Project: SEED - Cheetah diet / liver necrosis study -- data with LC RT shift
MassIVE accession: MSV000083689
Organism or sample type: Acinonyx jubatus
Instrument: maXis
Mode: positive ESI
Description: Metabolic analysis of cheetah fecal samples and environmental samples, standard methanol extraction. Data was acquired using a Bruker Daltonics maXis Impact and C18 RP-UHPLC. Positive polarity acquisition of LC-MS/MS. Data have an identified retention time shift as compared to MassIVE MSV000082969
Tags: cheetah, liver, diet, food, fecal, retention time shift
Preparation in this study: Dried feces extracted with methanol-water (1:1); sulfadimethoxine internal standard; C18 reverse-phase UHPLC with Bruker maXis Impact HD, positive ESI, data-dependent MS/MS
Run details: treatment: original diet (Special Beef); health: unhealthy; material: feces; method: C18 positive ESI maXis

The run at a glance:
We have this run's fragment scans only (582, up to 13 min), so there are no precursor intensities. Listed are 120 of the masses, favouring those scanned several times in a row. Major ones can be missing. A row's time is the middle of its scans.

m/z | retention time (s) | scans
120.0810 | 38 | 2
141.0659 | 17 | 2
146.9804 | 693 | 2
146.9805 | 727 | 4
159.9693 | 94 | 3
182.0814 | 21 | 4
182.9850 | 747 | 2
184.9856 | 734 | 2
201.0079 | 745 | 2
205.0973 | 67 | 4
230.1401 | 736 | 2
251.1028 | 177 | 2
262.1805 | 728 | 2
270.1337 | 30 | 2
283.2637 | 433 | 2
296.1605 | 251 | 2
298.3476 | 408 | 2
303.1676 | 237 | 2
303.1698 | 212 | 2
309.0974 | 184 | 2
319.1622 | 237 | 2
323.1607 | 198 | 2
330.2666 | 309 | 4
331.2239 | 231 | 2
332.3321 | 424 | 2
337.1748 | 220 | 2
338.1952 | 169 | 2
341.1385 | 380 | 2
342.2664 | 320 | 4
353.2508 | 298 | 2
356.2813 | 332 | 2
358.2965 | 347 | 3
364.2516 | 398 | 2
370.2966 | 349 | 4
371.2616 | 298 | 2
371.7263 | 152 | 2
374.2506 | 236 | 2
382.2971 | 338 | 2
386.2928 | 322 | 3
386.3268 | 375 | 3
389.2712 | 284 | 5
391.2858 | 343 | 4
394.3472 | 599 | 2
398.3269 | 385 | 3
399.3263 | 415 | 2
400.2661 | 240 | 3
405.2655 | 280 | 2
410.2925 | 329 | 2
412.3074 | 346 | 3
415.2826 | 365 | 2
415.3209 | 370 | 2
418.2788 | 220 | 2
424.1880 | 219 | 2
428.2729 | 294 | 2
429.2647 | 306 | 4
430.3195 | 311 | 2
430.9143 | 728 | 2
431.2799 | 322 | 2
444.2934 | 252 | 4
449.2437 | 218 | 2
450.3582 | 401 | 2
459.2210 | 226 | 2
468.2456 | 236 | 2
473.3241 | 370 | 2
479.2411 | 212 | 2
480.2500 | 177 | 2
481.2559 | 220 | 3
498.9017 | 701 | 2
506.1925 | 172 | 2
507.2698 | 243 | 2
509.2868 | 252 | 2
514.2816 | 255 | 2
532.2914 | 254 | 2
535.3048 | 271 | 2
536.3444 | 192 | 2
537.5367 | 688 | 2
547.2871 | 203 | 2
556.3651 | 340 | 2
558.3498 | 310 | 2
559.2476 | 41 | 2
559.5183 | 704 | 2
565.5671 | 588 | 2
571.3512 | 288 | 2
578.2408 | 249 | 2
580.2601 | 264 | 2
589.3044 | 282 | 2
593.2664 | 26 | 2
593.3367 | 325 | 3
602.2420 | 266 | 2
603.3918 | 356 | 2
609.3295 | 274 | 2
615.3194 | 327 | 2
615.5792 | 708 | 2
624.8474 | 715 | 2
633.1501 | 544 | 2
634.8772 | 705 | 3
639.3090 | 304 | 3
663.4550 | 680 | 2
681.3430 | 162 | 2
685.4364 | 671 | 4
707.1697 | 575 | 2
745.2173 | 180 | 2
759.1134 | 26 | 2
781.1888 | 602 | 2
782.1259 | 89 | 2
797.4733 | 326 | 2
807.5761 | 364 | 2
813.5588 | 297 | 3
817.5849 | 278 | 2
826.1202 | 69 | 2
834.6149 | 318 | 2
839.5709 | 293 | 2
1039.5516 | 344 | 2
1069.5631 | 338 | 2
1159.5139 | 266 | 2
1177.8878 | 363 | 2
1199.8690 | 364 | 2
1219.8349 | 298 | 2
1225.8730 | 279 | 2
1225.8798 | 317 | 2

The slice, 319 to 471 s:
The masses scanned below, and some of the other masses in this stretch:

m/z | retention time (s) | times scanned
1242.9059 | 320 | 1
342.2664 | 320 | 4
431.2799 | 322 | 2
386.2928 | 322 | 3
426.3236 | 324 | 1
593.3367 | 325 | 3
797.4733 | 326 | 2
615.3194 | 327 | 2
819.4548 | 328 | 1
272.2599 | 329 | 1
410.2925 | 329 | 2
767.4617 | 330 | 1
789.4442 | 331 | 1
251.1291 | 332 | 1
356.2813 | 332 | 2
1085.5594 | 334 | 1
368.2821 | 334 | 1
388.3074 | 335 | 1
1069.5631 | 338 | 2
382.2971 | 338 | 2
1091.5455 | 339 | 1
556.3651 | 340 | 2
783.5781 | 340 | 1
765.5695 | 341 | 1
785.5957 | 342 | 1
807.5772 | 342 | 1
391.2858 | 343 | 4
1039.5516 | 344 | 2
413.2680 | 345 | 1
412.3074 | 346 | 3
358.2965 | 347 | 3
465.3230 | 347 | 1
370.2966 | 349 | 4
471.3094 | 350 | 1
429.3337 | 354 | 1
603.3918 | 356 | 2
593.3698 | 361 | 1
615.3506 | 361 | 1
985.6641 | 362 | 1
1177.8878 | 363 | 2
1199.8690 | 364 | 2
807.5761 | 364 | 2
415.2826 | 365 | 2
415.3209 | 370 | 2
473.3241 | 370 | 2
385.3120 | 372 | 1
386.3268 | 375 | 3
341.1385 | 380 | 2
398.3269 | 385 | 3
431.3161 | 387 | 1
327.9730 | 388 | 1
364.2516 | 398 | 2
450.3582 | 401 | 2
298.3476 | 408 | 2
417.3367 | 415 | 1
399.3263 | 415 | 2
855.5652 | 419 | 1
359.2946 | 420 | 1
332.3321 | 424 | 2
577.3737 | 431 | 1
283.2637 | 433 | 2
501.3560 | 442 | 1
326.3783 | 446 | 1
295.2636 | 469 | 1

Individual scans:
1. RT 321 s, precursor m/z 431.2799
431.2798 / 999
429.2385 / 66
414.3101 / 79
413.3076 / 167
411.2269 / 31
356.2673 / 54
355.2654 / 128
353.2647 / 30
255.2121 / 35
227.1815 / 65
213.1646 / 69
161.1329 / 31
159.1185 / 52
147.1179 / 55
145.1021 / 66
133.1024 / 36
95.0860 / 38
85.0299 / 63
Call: Peaks explained: 355.2654 C24H35O2+, 227.1815 C17H23+, 213.1646 C16H21+, 145.1021 C11H13+. Ion formula C24H40NaO5+; adduct and structure open.

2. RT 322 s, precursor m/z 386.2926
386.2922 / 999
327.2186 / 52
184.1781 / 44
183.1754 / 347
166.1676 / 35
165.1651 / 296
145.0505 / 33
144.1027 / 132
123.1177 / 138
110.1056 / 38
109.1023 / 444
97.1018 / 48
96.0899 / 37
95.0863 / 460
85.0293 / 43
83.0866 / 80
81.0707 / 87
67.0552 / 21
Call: Neutral losses: C3H9N to 327.2186. Fragments: 109.1023 C8H13+, 95.0863 C7H11+. Ion C21H40NO5+, likely [M+H]+ of C21H39NO5; structure open.

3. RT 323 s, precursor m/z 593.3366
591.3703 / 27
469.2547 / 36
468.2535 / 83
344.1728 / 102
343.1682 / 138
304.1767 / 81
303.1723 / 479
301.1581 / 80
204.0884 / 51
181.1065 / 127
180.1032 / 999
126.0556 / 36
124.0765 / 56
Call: Assigned product ions: 303.1723 C17H23N2O3+, 301.1581 C22H21O+, 180.1032 C10H14NO2+, 124.0765 C7H10NO+. Tentatively Urobilinogen, CCC1=C(C)C(Cc2[nH]c(Cc3[nH]c(CC4NC(=O)C(C)=C4CC)c(C)c3CCC(=O)O)c(CCC(=O)O)c2C)NC1=O (C33H44N4O6, [M+H]+).
Ranked candidates for C33H44N4O6 [M+H]+:
Urobilinogen, CCC1=C(C)C(Cc2[nH]c(Cc3[nH]c(CC4NC(=O)C(C)=C4CC)c(C)c3CCC(=O)O)c(CCC(=O)O)c2C)NC1=O (0.64)
CCC1=C(C)C(Cc2[nH]c(Cc3[nH]c(CC4NC(=O)C(CC)=C4C)c(C)c3CCC(=O)O)c(CCC(=O)O)c2C)NC1=O (0.06)
none of these (0.30)

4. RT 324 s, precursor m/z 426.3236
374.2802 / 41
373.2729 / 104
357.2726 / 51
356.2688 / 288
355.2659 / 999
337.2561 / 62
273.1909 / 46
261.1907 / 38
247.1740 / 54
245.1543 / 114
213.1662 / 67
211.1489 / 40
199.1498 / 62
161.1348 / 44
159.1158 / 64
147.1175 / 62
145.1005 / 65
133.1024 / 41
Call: Peaks explained: 373.2729 C24H37O3+, 355.2659 C24H35O2+, 337.2561 C24H33O+, 211.1489 C16H19+, 199.1498 C15H19+, 159.1158 C12H15+. Formula C24H40O5, ion [M+NH4]+. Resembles cholic acid (C(CC(=O)O)C(C)C1CCC2C3C(O)CC4CC(O)CCC4(C)C3CC(O)C12C) but not peak for peak; possibly an isomer.

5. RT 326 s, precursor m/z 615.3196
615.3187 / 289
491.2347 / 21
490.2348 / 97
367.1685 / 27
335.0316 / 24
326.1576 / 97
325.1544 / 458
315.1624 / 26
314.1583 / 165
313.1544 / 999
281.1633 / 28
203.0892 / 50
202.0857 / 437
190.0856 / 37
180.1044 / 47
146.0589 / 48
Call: Comes out with scan 3, and the two masses fit one molecule, C33H44N4O6, as [M+H]+ there and [M+Na]+ here. [M+Na]+ of C33H44N4O6, probably Urobilinogen, CCC1=C(C)C(Cc2[nH]c(Cc3[nH]c(CC4NC(=O)C(C)=C4CC)c(C)c3CCC(=O)O)c(CCC(=O)O)c2C)NC1=O.
Ranked candidates for C33H44N4O6 [M+Na]+:
Urobilinogen, CCC1=C(C)C(Cc2[nH]c(Cc3[nH]c(CC4NC(=O)C(C)=C4CC)c(C)c3CCC(=O)O)c(CCC(=O)O)c2C)NC1=O (0.72)
CCC1=C(C)C(Cc2[nH]c(Cc3[nH]c(CC4NC(=O)C(CC)=C4C)c(C)c3CCC(=O)O)c(CCC(=O)O)c2C)NC1=O (0.08)
none of these (0.20)

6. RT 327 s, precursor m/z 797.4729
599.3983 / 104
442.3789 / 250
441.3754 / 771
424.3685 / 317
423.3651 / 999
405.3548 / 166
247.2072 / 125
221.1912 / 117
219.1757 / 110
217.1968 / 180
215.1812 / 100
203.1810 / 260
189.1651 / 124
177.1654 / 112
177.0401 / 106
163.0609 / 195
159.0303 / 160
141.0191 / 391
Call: Fragments: 441.3754 C30H49O2+, 423.3651 C30H47O+, 217.1968 C16H25+, 203.1810 C15H23+, 163.0609 C6H11O5+, 141.0191 C6H5O4+. Tentatively Soyasaponin III, CC1(C)CC(O)C2(C)CCC3(C)C(=CCC4C5(C)CCC(OC6OC(C(=O)O)C(O)C(O)C6OC6OC(CO)C(O)C(O)C6O)C(C)(CO)C5CCC43C)C2C1 or a related isomer (C42H68O14, [M+H]+).

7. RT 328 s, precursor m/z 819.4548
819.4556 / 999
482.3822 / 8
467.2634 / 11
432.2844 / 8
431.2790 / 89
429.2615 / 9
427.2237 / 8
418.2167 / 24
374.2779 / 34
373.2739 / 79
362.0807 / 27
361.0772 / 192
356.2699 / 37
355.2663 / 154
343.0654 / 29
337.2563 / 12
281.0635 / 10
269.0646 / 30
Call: Appears at about the same time as scan 6, and the two masses fit one molecule, C42H68O14, as [M+H]+ there and [M+Na]+ here. The ion is then C42H68NaO14+.
Ranked candidates for C42H68O14 [M+Na]+:
Soyasaponin III, CC1(C)CC(O)C2(C)CCC3(C)C(=CCC4C5(C)CCC(OC6OC(C(=O)O)C(O)C(O)C6OC6OC(CO)C(O)C(O)C6O)C(C)(CO)C5CCC43C)C2C1 (0.31)
CC1(C)CCC2(CO)C(O)CC3(C)C(=CCC4C5(C)CCC(OC6OC(C(=O)O)C(O)C(O)C6OC6OC(CO)C(O)C(O)C6O)C(C)(C)C5CCC43C)C2C1 (0.05)
CC1(C)CC2C3=CCC4C5(C)CCC(OC6OC(C(=O)O)C(O)C(O)C6OC6OC(CO)C(O)C(O)C6O)C(C)(CO)C5CCC4(C)C3(C)CCC2(C)CC1O (0.04)
none of these (0.60)

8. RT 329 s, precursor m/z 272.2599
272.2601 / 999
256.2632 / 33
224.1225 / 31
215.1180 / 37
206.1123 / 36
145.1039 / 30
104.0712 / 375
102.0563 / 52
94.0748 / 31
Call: Best ion formula, uncertain: C16H34NO2+. A better scan would help confirm this.

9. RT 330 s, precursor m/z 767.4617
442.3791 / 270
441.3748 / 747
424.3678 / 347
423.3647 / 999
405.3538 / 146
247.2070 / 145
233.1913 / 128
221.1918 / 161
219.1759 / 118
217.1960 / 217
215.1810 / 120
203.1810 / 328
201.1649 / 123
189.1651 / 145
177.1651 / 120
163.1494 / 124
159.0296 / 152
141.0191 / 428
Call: Fragment formulas: 441.3748 C30H49O2+, 423.3647 C30H47O+, 203.1810 C15H23+, 141.0191 C6H5O4+. Likely Soyasaponin IV, CC1(C)CC(O)C2(C)CCC3(C)C(=CCC4C5(C)CCC(OC6OC(C(=O)O)C(O)C(O)C6OC6OCC(O)C(O)C6O)C(C)(CO)C5CCC43C)C2C1 or a close isomer (C41H66O13, [M+H]+).
Ranked candidates for C41H66O13 [M+H]+:
Soyasaponin IV, CC1(C)CC(O)C2(C)CCC3(C)C(=CCC4C5(C)CCC(OC6OC(C(=O)O)C(O)C(O)C6OC6OCC(O)C(O)C6O)C(C)(CO)C5CCC43C)C2C1 (0.31)
CC1(C)CC(O)C2(C)CCC3(C)C(=CCC4C5(C)CCC(OC6OC(C(=O)O)C(O)C(O)C6OC6OC(CO)C(O)C6O)C(C)(CO)C5CCC43C)C2C1 (0.05)
none of these (0.64)

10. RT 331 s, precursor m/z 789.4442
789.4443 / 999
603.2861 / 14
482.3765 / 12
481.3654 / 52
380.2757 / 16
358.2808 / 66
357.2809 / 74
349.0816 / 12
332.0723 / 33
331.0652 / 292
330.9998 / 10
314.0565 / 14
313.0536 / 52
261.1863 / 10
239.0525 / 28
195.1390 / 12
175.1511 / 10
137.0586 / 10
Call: Elutes with scan 9, and together they fit one molecule, C41H66O13, as [M+H]+ there and [M+Na]+ here. Assigned ions: 357.2809 C24H37O2+, 239.0525 C9H12NaO6+. Likely Soyasaponin IV, CC1(C)CC(O)C2(C)CCC3(C)C(=CCC4C5(C)CCC(OC6OC(C(=O)O)C(O)C(O)C6OC6OCC(O)C(O)C6O)C(C)(CO)C5CCC43C)C2C1 or a close isomer (C41H66O13, [M+Na]+).
Ranked candidates for C41H66O13 [M+Na]+:
Soyasaponin IV, CC1(C)CC(O)C2(C)CCC3(C)C(=CCC4C5(C)CCC(OC6OC(C(=O)O)C(O)C(O)C6OC6OCC(O)C(O)C6O)C(C)(CO)C5CCC43C)C2C1 (0.22)
none of these (0.78)

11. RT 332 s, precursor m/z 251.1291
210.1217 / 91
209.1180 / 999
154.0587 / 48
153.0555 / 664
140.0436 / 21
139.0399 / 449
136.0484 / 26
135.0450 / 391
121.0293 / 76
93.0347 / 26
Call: Neutral losses: C2H2O to 209.1180. Assigned ions: 209.1180 C12H17O3+, 153.0555 C8H9O3+, 139.0399 C7H7O3+, 135.0450 C8H7O2+. Ion C14H19O4+, likely [M+H]+ of C14H18O4; structure open.

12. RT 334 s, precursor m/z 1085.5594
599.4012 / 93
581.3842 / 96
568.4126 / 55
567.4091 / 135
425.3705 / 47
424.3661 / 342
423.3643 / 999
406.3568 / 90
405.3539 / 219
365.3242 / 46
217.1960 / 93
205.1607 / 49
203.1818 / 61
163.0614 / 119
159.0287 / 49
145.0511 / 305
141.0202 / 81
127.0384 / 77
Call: Peaks explained: 423.3643 C30H47O+, 405.3539 C30H45+, 163.0614 C6H11O5+, 145.0511 C6H9O4+. Likely CC1=C(O)C(=O)CC(OC2CC(C)(C)CC3C4=CCC5C6(C)CCC(OC7OC(C(=O)O)C(O)C(O)C7OC7OC(CO)C(O)C(O)C7OC7OC(CO)C(O)C(O)C7O)C(C)(CO)C6CCC5(C)C4(C)CCC23C)O1 or a close isomer (C54H84O22, [M+H]+).

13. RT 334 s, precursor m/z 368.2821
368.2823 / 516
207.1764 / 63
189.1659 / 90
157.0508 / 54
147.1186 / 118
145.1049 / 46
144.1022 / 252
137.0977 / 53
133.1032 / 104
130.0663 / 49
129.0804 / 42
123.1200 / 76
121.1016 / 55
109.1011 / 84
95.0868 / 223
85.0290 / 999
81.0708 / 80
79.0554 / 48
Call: Assigned ions: 144.1022 C7H14NO2+, 109.1011 C8H13+, 95.0868 C7H11+, 85.0290 C4H5O2+. Ion formula C21H38NO4+; adduct and structure open.

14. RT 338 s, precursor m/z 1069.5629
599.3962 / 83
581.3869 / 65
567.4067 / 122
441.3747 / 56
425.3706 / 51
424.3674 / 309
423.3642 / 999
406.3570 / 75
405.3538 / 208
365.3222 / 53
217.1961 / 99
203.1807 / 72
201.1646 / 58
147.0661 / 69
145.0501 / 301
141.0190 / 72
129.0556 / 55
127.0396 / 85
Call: Assigned ions: 423.3642 C30H47O+, 405.3538 C30H45+, 217.1961 C16H25+, 145.0501 C6H9O4+. Likely Soyasaponin bg, CC1=C(O)C(=O)CC(OC2CC(C)(C)CC3C4=CCC5C6(C)CCC(OC7OC(C(=O)O)C(O)C(O)C7OC7OC(CO)C(O)C(O)C7OC7OC(C)C(O)C(O)C7O)C(C)(CO)C6CCC5(C)C4(C)CCC23C)O1 or a close isomer (C54H84O21, [M+H]+).

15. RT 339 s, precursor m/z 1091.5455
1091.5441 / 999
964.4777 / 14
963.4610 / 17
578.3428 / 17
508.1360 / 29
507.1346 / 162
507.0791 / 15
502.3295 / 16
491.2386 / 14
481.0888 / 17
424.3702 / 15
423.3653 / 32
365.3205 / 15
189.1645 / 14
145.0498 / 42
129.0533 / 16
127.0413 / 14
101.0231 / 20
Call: Appears at about the same time as scan 14, and the two masses fit one molecule, C54H84O21, as [M+H]+ there and [M+Na]+ here. Assigned ions: 423.3653 C30H47O+, 145.0498 C6H9O4+, 101.0231 C4H5O3+. Tentatively Soyasaponin bg, CC1=C(O)C(=O)CC(OC2CC(C)(C)CC3C4=CCC5C6(C)CCC(OC7OC(C(=O)O)C(O)C(O)C7OC7OC(CO)C(O)C(O)C7OC7OC(C)C(O)C(O)C7O)C(C)(CO)C6CCC5(C)C4(C)CCC23C)O1 or a related isomer (C54H84O21, [M+Na]+). Class: Prenol lipids.

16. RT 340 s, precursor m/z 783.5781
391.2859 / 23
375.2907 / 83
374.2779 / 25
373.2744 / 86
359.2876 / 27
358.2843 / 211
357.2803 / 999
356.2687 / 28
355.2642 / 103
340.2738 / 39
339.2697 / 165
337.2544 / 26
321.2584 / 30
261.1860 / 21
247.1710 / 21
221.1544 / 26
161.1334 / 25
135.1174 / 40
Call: Peaks explained: 357.2803 C24H37O2+, 355.2642 C24H35O2+, 339.2697 C24H35O+. Tentatively CC(CCC(=O)O)C1CCC2C3C(O)CC4CC(OC(=O)CCC(C)C5CCC6C7C(O)CC8CC(O)CCC8(C)C7CC(O)C56C)CCC4(C)C3CCC12C or a related isomer (C48H78O8, [M+H]+).
Ranked candidates for C48H78O8 [M+H]+:
CC(CCC(=O)O)C1CCC2C3C(O)CC4CC(OC(=O)CCC(C)C5CCC6C7C(O)CC8CC(O)CCC8(C)C7CC(O)C56C)CCC4(C)C3CCC12C (0.38)
CC(CCC(=O)OC1CCC2(C)C(C1)CC(O)C1C2CC(O)C2(C)C(C(C)CCC(=O)O)CCC12)C1CCC2C3CCC4CC(O)CCC4(C)C3CC(O)C12C (0.10)
CC(CCC(=O)OC1CCC2(C)C(C1)CC(O)C1C2CC(O)C2(C)C(C(C)CCC(=O)O)CCC12)C1CCC2C3C(O)CC4CC(O)CCC4(C)C3CCC12C (0.07)
none of these (0.45)

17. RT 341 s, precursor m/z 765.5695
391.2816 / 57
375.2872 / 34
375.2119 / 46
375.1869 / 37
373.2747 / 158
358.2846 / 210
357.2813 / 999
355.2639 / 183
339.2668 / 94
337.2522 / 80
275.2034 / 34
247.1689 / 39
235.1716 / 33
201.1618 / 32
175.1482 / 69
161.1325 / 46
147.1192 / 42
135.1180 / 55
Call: Appears at about the same time as scan 16, and the two masses fit one molecule, C48H78O8, as [M+H]+ there and [M+H-H2O]+ here. So this ion is probably C48H77O7+.

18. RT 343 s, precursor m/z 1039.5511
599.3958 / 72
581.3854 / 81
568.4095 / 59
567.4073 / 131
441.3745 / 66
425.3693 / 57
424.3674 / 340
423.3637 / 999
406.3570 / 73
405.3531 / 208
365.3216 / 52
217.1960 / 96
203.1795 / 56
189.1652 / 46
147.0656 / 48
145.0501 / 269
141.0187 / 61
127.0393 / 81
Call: Fragment formulas: 423.3637 C30H47O+, 405.3531 C30H45+, 217.1960 C16H25+, 145.0501 C6H9O4+. Likely 3-Rha(1-2)Ara(1-2)GluA-22-DDMP Soyasaponenol B (NMR), CC1=C(O)C(=O)CC(OC2CC(C)(C)CC3C4=CCC5C6(C)CCC(OC7OC(C(=O)O)C(O)C(O)C7OC7OCC(O)C(O)C7OC7OC(C)C(O)C(O)C7O)C(C)(CO)C6CCC5(C)C4(C)CCC23C)O1 or a close isomer (C53H82O20, [M+H]+).

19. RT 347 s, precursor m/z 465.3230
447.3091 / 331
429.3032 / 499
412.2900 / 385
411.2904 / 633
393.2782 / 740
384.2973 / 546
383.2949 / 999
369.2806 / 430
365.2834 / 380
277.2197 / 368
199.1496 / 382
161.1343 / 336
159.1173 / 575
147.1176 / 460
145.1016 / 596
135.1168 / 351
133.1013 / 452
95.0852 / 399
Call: Neutral losses: 2 H2O to 429.3032, 3 H2O to 411.2904. By mass alone: 159.1173 C12H15+, 147.1176 C11H15+, 145.1016 C11H13+, 135.1168 C10H15+, 133.1013 C10H13+. Formula: undetermined. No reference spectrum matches. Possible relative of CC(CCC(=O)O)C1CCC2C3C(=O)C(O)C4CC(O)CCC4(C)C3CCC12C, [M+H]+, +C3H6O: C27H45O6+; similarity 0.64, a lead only.

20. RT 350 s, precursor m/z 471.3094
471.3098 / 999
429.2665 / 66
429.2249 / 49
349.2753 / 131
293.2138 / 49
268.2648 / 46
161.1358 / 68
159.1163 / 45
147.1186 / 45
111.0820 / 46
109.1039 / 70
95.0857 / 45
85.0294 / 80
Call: Ion formula C27H44NaO5+; adduct and structure open. This ion alone may not settle the call.

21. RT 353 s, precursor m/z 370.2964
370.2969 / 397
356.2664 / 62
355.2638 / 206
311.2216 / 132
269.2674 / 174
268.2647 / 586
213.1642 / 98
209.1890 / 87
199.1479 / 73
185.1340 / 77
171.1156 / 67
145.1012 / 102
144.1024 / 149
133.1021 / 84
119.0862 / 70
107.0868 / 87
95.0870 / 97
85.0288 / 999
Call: Peaks explained: 268.2647 C17H34NO+, 85.0288 C4H5O2+. Fragments are those of a acylcarnitine. Mass fits CAR 14:1, C21H39NO4, as [M+H]+.

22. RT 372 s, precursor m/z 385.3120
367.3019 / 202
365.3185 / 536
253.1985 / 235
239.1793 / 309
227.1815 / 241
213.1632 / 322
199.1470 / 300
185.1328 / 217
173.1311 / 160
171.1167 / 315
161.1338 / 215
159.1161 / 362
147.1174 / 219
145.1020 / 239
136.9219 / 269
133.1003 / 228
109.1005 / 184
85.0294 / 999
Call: Neutral losses: H2O to 367.3019. Assigned ions: 213.1632 C16H21+, 171.1167 C13H15+, 159.1161 C12H15+, 85.0294 C4H5O2+. Best ion formula, uncertain: C26H41O2+.

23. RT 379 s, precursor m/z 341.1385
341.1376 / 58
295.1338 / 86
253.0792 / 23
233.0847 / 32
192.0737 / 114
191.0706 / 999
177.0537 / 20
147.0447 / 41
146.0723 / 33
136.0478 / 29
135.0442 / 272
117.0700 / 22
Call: Fragments: 295.1338 C19H19O3+, 191.0706 C11H11O3+, 135.0442 C8H7O2+. Best ion formula, uncertain: C20H21O5+.

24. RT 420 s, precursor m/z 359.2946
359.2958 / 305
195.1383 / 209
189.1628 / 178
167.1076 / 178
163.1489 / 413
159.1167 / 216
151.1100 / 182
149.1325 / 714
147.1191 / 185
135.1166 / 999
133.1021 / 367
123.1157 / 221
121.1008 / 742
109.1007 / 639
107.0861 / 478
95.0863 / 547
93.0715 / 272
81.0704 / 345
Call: Fragments: 149.1325 C11H17+, 135.1166 C10H15+, 121.1008 C9H13+. C24H40O3, seen as [M+H-H2O]+. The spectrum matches Lithocholic acid, CC(CCC(=O)O)C1CCC2C3CCC4CC(O)CCC4(C)C3CCC12C (MSI level 2).

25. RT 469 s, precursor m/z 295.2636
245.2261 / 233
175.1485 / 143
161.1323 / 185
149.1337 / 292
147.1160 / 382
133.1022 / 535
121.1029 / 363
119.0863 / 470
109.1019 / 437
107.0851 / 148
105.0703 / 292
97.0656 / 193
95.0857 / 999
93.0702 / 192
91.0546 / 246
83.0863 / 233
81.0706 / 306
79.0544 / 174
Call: Assigned ions: 147.1160 C11H15+, 133.1022 C10H13+, 119.0863 C9H11+, 109.1019 C8H13+, 95.0857 C7H11+, 81.0706 C6H9+. Ion formula C19H35O2+; adduct and structure open. Class: Fatty Acyls.

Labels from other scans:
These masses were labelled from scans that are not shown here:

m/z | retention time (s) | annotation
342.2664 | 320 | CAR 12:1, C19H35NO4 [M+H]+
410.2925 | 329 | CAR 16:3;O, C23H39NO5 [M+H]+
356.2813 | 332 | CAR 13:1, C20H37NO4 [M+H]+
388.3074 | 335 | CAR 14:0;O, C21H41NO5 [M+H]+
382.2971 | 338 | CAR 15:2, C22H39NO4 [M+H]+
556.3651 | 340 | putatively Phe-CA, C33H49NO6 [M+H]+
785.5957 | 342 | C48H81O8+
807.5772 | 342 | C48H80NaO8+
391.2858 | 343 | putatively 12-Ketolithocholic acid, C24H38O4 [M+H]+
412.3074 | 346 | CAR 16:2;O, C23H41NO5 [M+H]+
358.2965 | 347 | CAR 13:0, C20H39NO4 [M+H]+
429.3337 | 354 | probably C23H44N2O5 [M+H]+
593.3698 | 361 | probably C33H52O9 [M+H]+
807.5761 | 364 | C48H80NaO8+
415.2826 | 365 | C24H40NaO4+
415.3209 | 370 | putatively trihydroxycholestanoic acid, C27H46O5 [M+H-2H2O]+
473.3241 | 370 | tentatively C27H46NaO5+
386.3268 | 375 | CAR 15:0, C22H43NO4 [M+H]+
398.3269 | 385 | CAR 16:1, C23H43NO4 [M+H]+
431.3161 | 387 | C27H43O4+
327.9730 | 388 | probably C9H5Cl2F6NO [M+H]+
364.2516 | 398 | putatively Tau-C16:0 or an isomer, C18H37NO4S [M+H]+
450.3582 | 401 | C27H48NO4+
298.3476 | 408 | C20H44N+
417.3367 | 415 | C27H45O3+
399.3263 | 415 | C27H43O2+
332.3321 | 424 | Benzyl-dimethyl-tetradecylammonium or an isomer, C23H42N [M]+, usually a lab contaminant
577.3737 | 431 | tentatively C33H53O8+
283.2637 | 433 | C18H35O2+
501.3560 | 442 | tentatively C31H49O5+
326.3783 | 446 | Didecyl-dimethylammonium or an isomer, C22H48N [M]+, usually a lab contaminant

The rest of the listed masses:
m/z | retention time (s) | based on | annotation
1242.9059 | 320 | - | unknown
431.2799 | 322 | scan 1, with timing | probably [M+Na]+ of the molecule that gives 426.3236 (tentatively cholic acid or an isomer)
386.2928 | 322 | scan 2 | probably C21H39NO5 [M+H]+
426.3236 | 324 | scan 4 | tentatively cholic acid or an isomer, C24H40O5 [M+NH4]+
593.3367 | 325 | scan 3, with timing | probably [M+H]+ of the molecule that gives 615.3194 (likely Urobilinogen)
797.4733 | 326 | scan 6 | tentatively Soyasaponin III or an isomer, C42H68O14 [M+H]+
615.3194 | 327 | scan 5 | likely Urobilinogen, C33H44N4O6 [M+Na]+
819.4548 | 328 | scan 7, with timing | probably [M+Na]+ of the molecule that gives 797.4733 (tentatively Soyasaponin III or an isomer)
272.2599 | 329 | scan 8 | tentatively C16H34NO2+
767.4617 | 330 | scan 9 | likely Soyasaponin IV or an isomer, C41H66O13 [M+H]+
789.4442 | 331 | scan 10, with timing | probably [M+Na]+ of the molecule that gives 767.4617 (likely Soyasaponin IV or an isomer)
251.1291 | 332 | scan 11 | probably C14H18O4 [M+H]+
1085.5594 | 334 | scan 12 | likely CC1=C(O)C(=O)CC(OC2CC(C)(C)CC3C4=CCC5C6(C)CCC(OC7OC(C(=O)O)C(O)C(O)C7OC7OC(CO)C(O)C(O)C7OC7OC(CO)C(O)C(O)C7O)C(C)(CO)C6CCC5(C)C4(C)CCC23C)O1 or an isomer, C54H84O22 [M+H]+
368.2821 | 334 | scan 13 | C21H38NO4+
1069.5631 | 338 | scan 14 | likely Soyasaponin bg or an isomer, C54H84O21 [M+H]+
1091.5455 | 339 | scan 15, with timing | probably [M+Na]+ of the molecule that gives 1069.5631 (likely Soyasaponin bg or an isomer)
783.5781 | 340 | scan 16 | tentatively CC(CCC(=O)O)C1CCC2C3C(O)CC4CC(OC(=O)CCC(C)C5CCC6C7C(O)CC8CC(O)CCC8(C)C7CC(O)C56C)CCC4(C)C3CCC12C or an isomer, C48H78O8 [M+H]+
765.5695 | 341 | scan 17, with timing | probably [M+H-H2O]+ of the molecule that gives 783.5781 (C48H78O8)
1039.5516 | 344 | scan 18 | likely 3-Rha(1-2)Ara(1-2)GluA-22-DDMP Soyasaponenol B (NMR) or an isomer, C53H82O20 [M+H]+
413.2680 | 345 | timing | probably [M+Na]+ of the molecule that gives 391.2858 (putatively 12-Ketolithocholic acid)
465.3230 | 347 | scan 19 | unknown
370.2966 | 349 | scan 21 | CAR 14:1, C21H39NO4 [M+H]+
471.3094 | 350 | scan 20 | probably C27H44NaO5+
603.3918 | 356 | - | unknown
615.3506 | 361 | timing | probably [M+Na]+ of the molecule that gives 593.3698 (C33H52O9)
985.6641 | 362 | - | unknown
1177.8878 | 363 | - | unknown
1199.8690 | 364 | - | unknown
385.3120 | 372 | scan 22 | tentatively C26H41O2+
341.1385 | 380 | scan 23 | tentatively C20H21O5+
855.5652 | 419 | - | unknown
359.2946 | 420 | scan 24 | putatively Lithocholic acid, C24H40O3 [M+H-H2O]+
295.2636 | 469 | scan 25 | C19H35O2+

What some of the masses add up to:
- At 324 s, 2 masses probably come from one molecule, tentatively cholic acid or an isomer (C24H40O5): 426.3236 [M+NH4]+ and 431.2799 [M+Na]+.
- At 326 s, 2 masses probably come from one molecule, tentatively Soyasaponin III or an isomer (C42H68O14): 797.4733 [M+H]+ and 819.4548 [M+Na]+.
- At 327 s, 2 masses probably come from one molecule, likely Urobilinogen (C33H44N4O6): 615.3194 [M+Na]+ and 593.3367 [M+H]+.
- At 330 s, 2 masses probably come from one molecule, likely Soyasaponin IV or an isomer (C41H66O13): 767.4617 [M+H]+ and 789.4442 [M+Na]+.
- At 338 s, 2 masses probably come from one molecule, likely Soyasaponin bg or an isomer (C54H84O21): 1069.5631 [M+H]+ and 1091.5455 [M+Na]+.
- At 340 s, 2 masses probably come from one molecule, tentatively CC(CCC(=O)O)C1CCC2C3C(O)CC4CC(OC(=O)CCC(C)C5CCC6C7C(O)CC8CC(O)CCC8(C)C7CC(O)C56C)CCC4(C)C3CCC12C or an isomer (C48H78O8): 783.5781 [M+H]+ and 765.5695 [M+H-H2O]+.
- At 343 s, 2 masses probably come from one molecule, putatively 12-Ketolithocholic acid (C24H38O4): 391.2858 [M+H]+ and 413.2680 [M+Na]+.
- At 361 s, 2 masses probably come from one molecule, C33H52O9: 593.3698 [M+H]+ and 615.3506 [M+Na]+.